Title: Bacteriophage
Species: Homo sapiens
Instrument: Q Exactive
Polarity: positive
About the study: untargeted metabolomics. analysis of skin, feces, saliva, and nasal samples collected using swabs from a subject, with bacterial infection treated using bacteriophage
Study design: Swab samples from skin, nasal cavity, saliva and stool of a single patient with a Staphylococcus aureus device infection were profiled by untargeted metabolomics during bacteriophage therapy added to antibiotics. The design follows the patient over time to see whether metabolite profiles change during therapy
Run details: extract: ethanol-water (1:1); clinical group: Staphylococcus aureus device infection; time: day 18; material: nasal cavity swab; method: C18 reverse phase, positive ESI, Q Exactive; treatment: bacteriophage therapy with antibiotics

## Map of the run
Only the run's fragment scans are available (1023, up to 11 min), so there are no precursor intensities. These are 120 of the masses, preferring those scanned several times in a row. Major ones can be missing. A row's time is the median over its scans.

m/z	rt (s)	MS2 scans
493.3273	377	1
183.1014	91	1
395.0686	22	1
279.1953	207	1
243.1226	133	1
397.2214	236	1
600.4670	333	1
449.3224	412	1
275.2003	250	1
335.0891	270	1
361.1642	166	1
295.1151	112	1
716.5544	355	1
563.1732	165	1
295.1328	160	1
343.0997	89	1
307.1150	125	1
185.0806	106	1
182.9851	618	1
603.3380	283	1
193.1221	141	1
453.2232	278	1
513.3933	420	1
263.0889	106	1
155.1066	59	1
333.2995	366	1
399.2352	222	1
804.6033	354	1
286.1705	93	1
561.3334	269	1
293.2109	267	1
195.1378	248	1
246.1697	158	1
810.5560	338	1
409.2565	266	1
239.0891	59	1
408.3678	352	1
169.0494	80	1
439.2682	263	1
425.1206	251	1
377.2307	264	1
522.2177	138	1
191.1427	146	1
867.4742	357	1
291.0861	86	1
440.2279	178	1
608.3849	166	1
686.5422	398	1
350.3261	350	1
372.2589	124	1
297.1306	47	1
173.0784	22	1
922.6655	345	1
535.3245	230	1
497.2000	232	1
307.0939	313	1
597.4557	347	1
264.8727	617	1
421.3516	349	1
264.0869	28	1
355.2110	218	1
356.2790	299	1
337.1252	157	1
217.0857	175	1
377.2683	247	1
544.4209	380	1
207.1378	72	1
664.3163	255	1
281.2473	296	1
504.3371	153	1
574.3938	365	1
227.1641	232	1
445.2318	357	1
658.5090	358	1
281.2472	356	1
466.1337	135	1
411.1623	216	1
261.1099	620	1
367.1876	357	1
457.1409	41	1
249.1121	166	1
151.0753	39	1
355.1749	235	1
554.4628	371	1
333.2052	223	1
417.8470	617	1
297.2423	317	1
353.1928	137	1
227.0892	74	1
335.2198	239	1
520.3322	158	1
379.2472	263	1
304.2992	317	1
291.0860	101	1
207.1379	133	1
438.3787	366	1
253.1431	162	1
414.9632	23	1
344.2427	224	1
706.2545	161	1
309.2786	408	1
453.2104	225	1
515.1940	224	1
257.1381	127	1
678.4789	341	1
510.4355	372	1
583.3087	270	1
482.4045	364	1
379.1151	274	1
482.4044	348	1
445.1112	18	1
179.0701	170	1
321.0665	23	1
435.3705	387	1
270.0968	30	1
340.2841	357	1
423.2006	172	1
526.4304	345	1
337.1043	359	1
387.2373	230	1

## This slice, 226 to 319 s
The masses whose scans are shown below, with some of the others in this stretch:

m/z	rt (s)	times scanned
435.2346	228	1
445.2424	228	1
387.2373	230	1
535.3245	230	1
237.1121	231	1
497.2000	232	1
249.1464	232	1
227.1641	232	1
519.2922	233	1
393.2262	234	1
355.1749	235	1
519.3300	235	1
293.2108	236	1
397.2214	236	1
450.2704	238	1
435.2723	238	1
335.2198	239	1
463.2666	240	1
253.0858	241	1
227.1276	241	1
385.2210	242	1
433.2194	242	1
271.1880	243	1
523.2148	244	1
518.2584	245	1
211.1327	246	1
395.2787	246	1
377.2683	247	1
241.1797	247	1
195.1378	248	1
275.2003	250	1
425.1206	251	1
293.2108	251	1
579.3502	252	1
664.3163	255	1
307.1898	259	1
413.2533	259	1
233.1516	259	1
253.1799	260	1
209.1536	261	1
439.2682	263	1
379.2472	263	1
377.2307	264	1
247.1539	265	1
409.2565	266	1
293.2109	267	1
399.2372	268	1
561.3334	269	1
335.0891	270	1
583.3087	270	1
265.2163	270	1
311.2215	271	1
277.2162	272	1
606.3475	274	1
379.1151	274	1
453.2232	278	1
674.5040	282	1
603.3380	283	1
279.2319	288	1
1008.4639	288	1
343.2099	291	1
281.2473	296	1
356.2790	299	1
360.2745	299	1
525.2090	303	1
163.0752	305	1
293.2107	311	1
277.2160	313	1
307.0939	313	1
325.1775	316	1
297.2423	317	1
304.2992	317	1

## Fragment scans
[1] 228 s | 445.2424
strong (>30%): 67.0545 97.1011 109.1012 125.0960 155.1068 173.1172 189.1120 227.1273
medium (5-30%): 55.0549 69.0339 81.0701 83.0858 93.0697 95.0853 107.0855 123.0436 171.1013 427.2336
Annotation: Ion C22H37O9+, likely [M+H]+ of C22H36O9; structure open.

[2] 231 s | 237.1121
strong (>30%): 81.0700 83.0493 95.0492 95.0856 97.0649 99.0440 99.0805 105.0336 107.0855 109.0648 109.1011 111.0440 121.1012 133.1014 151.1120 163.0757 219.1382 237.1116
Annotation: Ion C13H17O4+, likely [M+H]+ of C13H16O4; structure open.

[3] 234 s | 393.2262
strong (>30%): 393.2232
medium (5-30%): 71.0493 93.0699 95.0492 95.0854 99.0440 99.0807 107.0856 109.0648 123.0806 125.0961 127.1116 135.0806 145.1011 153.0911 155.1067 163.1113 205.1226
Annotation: Ion formula C20H34NaO6+; adduct and structure open. Another ion of the same compound would help confirm this.

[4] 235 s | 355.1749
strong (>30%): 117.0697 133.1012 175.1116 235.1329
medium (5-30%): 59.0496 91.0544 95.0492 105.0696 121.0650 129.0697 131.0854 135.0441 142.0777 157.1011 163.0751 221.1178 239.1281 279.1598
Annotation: Ion C18H27O7+, likely [M+H]+ of C18H26O7; structure open.

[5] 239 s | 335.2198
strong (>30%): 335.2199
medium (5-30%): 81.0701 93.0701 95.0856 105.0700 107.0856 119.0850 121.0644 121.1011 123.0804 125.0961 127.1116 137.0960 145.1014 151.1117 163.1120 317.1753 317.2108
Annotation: Assigned ions: 317.2108 C20H29O3+, 125.0961 C8H13O+, 107.0856 C8H11+. Ion formula C20H31O4+; adduct and structure open.

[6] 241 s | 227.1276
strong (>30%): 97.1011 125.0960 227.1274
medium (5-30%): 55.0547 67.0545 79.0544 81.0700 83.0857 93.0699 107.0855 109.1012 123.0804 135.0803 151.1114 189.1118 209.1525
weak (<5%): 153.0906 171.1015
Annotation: Ion formula C12H19O4+; adduct and structure open.

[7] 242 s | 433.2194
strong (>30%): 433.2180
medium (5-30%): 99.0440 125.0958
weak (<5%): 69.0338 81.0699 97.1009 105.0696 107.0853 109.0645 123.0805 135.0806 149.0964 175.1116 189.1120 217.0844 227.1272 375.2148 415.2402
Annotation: Ion C22H34NaO7+, likely [M+Na]+ of C22H34O7; structure open.
Candidates for C22H34O7 [M+Na]+, with the chance of each: COC1C(OC(=O)C=CC(O)C(C)O)CCC2(CO2)C1C1(C)OC1CC=C(C)C: 0.07 | nigakihemiacetal A, COC1=CC(C)C2CC3OC(O)CC4C(C)(O)C(OC)C(O)C(C2(C)C1=O)C34C: 0.06 | COC1CC(C)C2C(O)C3OC(=O)CC4C(C)C(OC)C(O)C(C2(C)C1=O)C43C: 0.04 | something else: 0.83

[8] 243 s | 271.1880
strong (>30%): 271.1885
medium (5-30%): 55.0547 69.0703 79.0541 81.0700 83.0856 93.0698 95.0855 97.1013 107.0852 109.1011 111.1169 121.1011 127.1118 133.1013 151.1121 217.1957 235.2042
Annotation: Small ions: 69.0703 C5H9+, 55.0547 C4H7+. Formula candidates: C13H28NaO4+ 0.13.

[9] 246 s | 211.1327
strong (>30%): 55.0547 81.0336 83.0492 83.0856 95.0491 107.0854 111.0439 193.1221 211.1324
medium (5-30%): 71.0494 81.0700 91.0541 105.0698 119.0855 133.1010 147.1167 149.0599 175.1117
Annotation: Fragments: 193.1221 C12H17O2+, 111.0439 C6H7O2+, 83.0856 C6H11+, 83.0492 C5H7O+, 81.0336 C5H5O+, 55.0547 C4H7+. Ion formula C12H19O3+; adduct and structure open.

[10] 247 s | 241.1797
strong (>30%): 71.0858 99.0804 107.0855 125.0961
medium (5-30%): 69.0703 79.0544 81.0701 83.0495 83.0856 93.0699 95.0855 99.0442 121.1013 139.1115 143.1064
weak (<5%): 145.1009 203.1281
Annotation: Ion C14H25O3+, likely [M+H]+ of C14H24O3; structure open.

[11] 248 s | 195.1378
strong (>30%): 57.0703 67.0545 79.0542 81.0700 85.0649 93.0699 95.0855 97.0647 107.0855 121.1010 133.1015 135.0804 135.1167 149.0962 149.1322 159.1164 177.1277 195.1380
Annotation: Assigned product ions: 135.1167 C10H15+, 81.0700 C6H9+. Ion formula C12H19O2+; adduct and structure open.

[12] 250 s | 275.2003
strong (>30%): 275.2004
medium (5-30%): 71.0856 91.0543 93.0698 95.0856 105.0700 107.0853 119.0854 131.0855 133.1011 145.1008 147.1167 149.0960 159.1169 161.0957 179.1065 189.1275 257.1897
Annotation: Ion formula C18H27O2+; adduct and structure open. Class: Fatty Acyls.

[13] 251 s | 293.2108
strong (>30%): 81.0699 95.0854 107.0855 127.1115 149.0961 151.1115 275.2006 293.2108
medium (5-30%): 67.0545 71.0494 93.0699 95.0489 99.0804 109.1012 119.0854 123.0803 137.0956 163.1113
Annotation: Ion formula C18H29O3+; adduct and structure open. Class: Fatty Acyls.

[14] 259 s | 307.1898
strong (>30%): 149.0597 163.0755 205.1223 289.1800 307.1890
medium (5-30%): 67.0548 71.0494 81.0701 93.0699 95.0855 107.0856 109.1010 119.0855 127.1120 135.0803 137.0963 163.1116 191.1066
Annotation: Best ion formula, uncertain: C18H27O4+.

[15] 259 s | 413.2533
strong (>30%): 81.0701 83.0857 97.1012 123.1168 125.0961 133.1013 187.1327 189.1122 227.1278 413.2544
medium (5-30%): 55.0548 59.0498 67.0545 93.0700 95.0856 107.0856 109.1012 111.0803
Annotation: Best ion formula, uncertain: C22H37O7+.

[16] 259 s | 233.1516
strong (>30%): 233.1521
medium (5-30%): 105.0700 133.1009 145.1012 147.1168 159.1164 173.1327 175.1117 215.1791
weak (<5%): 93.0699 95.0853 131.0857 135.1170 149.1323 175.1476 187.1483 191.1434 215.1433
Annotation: Small ions: 159.1164 C12H15+, 149.1323 C11H17+, 133.1009 C10H13+, 95.0853 C7H11+, 93.0699 C7H9+. Formula candidates: C13H22NaO2+ 0.17.

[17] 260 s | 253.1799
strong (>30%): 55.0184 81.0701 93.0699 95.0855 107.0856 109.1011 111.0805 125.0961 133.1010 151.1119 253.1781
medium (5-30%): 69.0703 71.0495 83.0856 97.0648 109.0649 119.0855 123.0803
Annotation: Ion C15H25O3+, likely [M+H]+ of C15H24O3; structure open.

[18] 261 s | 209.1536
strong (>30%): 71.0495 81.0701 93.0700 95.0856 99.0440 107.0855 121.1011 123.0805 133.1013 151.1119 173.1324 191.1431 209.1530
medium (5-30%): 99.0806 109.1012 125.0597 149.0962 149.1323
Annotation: Ion formula C13H21O2+; adduct and structure open.

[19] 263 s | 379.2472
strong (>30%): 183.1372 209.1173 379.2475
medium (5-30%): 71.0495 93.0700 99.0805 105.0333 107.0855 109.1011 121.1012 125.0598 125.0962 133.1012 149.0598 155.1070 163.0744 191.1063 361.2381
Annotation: Peaks explained: 209.1173 C12H17O3+, 183.1372 C11H19O2+, 163.0744 C10H11O2+, 125.0598 C7H9O2+. Ion formula C22H35O5+; adduct and structure open.

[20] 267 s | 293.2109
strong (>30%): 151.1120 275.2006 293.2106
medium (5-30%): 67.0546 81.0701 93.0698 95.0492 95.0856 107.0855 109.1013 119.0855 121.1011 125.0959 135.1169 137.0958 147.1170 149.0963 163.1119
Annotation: Ion formula C18H29O3+; adduct and structure open.

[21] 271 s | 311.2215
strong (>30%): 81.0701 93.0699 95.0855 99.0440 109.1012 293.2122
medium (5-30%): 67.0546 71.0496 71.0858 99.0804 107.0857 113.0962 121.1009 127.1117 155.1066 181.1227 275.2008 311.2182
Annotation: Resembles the [M+H-2H2O]+ spectrum of 8-hydroxy-8-(3-octyloxiran-2-yl)octanoic acid (CCCCCCCCC1OC1C(O)CCCCCCC(=O)O, m/z 279.2319); the precursor differs by +O2. 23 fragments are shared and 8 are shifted. Ion formula C18H31O4+. The formula is firmer than the structure.

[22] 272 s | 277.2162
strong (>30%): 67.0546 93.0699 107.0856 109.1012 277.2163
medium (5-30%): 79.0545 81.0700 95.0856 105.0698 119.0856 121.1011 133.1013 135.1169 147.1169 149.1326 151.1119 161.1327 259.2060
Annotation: Assigned product ions: 109.1012 C8H13+, 93.0699 C7H9+. Ion formula C18H29O2+; adduct and structure open. Class: Fatty Acyls.

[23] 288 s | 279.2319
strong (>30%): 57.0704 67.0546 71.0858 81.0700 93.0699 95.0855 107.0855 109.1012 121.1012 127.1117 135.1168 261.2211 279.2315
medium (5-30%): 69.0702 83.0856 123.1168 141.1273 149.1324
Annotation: Ion formula C18H31O2+; adduct and structure open.

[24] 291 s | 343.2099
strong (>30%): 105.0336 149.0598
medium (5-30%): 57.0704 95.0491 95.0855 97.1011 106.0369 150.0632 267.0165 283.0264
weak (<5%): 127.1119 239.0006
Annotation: Small ions: 97.1011 C7H13+, 95.0855 C7H11+, 95.0491 C6H7O+, 57.0704 C4H9+.

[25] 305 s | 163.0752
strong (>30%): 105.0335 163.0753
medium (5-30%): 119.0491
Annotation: Ion formula C10H11O2+; adduct and structure open.

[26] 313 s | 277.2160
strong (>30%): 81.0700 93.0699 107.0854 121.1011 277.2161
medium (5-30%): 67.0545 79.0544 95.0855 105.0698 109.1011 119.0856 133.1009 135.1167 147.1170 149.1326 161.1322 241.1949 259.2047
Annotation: Ion formula C18H29O2+; adduct and structure open.

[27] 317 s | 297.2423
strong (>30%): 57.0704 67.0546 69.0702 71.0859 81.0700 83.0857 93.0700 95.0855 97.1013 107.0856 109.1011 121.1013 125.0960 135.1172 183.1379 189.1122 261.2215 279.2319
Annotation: Ion formula C18H33O3+; adduct and structure open.

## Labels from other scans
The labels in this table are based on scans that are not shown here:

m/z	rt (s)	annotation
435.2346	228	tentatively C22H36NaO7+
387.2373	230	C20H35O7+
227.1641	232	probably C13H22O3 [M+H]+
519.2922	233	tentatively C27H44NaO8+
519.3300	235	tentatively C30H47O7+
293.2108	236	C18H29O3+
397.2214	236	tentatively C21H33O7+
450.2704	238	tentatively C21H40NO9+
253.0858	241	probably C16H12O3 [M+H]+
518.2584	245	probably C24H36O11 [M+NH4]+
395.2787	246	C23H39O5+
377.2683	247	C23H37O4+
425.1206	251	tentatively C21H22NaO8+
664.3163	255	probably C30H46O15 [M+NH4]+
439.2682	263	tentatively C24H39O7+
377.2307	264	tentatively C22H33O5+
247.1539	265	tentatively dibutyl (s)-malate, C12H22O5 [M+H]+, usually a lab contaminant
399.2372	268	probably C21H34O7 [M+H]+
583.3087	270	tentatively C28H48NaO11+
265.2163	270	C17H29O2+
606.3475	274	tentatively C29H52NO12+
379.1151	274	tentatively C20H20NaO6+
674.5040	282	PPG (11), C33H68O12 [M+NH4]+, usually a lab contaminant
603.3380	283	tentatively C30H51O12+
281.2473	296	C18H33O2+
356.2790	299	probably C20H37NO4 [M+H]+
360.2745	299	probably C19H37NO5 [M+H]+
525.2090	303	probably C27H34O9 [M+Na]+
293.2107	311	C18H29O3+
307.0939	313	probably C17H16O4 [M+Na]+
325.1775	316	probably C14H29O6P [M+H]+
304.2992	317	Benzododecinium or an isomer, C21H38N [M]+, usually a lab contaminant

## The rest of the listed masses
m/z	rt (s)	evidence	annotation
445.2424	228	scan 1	probably C22H36O9 [M+H]+
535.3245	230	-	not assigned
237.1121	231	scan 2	probably C13H16O4 [M+H]+
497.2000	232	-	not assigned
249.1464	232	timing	probably [M+Na]+ of the molecule that gives 227.1641 (C13H22O3)
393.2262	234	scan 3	probably C20H34NaO6+
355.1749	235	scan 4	probably C18H26O7 [M+H]+
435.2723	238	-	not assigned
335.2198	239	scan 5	C20H31O4+
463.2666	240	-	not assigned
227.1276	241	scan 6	C12H19O4+
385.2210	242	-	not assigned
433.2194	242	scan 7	probably C22H34O7 [M+Na]+
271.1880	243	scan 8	not assigned
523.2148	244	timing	probably [M+Na]+ of the molecule that gives 518.2584 (C24H36O11)
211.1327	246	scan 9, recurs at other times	C12H19O3+ (perhaps background, or a peak's tail)
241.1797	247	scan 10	probably C14H24O3 [M+H]+
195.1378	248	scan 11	C12H19O2+
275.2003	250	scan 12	C18H27O2+
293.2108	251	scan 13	C18H29O3+
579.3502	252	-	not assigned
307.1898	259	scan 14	tentatively C18H27O4+
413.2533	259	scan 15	tentatively C22H37O7+
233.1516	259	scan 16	not assigned
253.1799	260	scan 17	probably C15H24O3 [M+H]+
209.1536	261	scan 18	C13H21O2+
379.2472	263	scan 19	C22H35O5+
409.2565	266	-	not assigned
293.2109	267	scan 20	C18H29O3+
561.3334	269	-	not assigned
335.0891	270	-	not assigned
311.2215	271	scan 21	C18H31O4+
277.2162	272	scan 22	C18H29O2+
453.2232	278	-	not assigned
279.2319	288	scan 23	C18H31O2+
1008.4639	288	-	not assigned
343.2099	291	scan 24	not assigned
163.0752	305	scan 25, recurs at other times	C10H11O2+ (perhaps background, or a peak's tail)
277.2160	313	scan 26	C18H29O2+
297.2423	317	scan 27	C18H33O3+

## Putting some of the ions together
- At 232 s, 2 masses probably come from one molecule, C13H22O3: 227.1641 [M+H]+ and 249.1464 [M+Na]+.
- At 245 s, 2 masses probably come from one molecule, C24H36O11: 518.2584 [M+NH4]+ and 523.2148 [M+Na]+.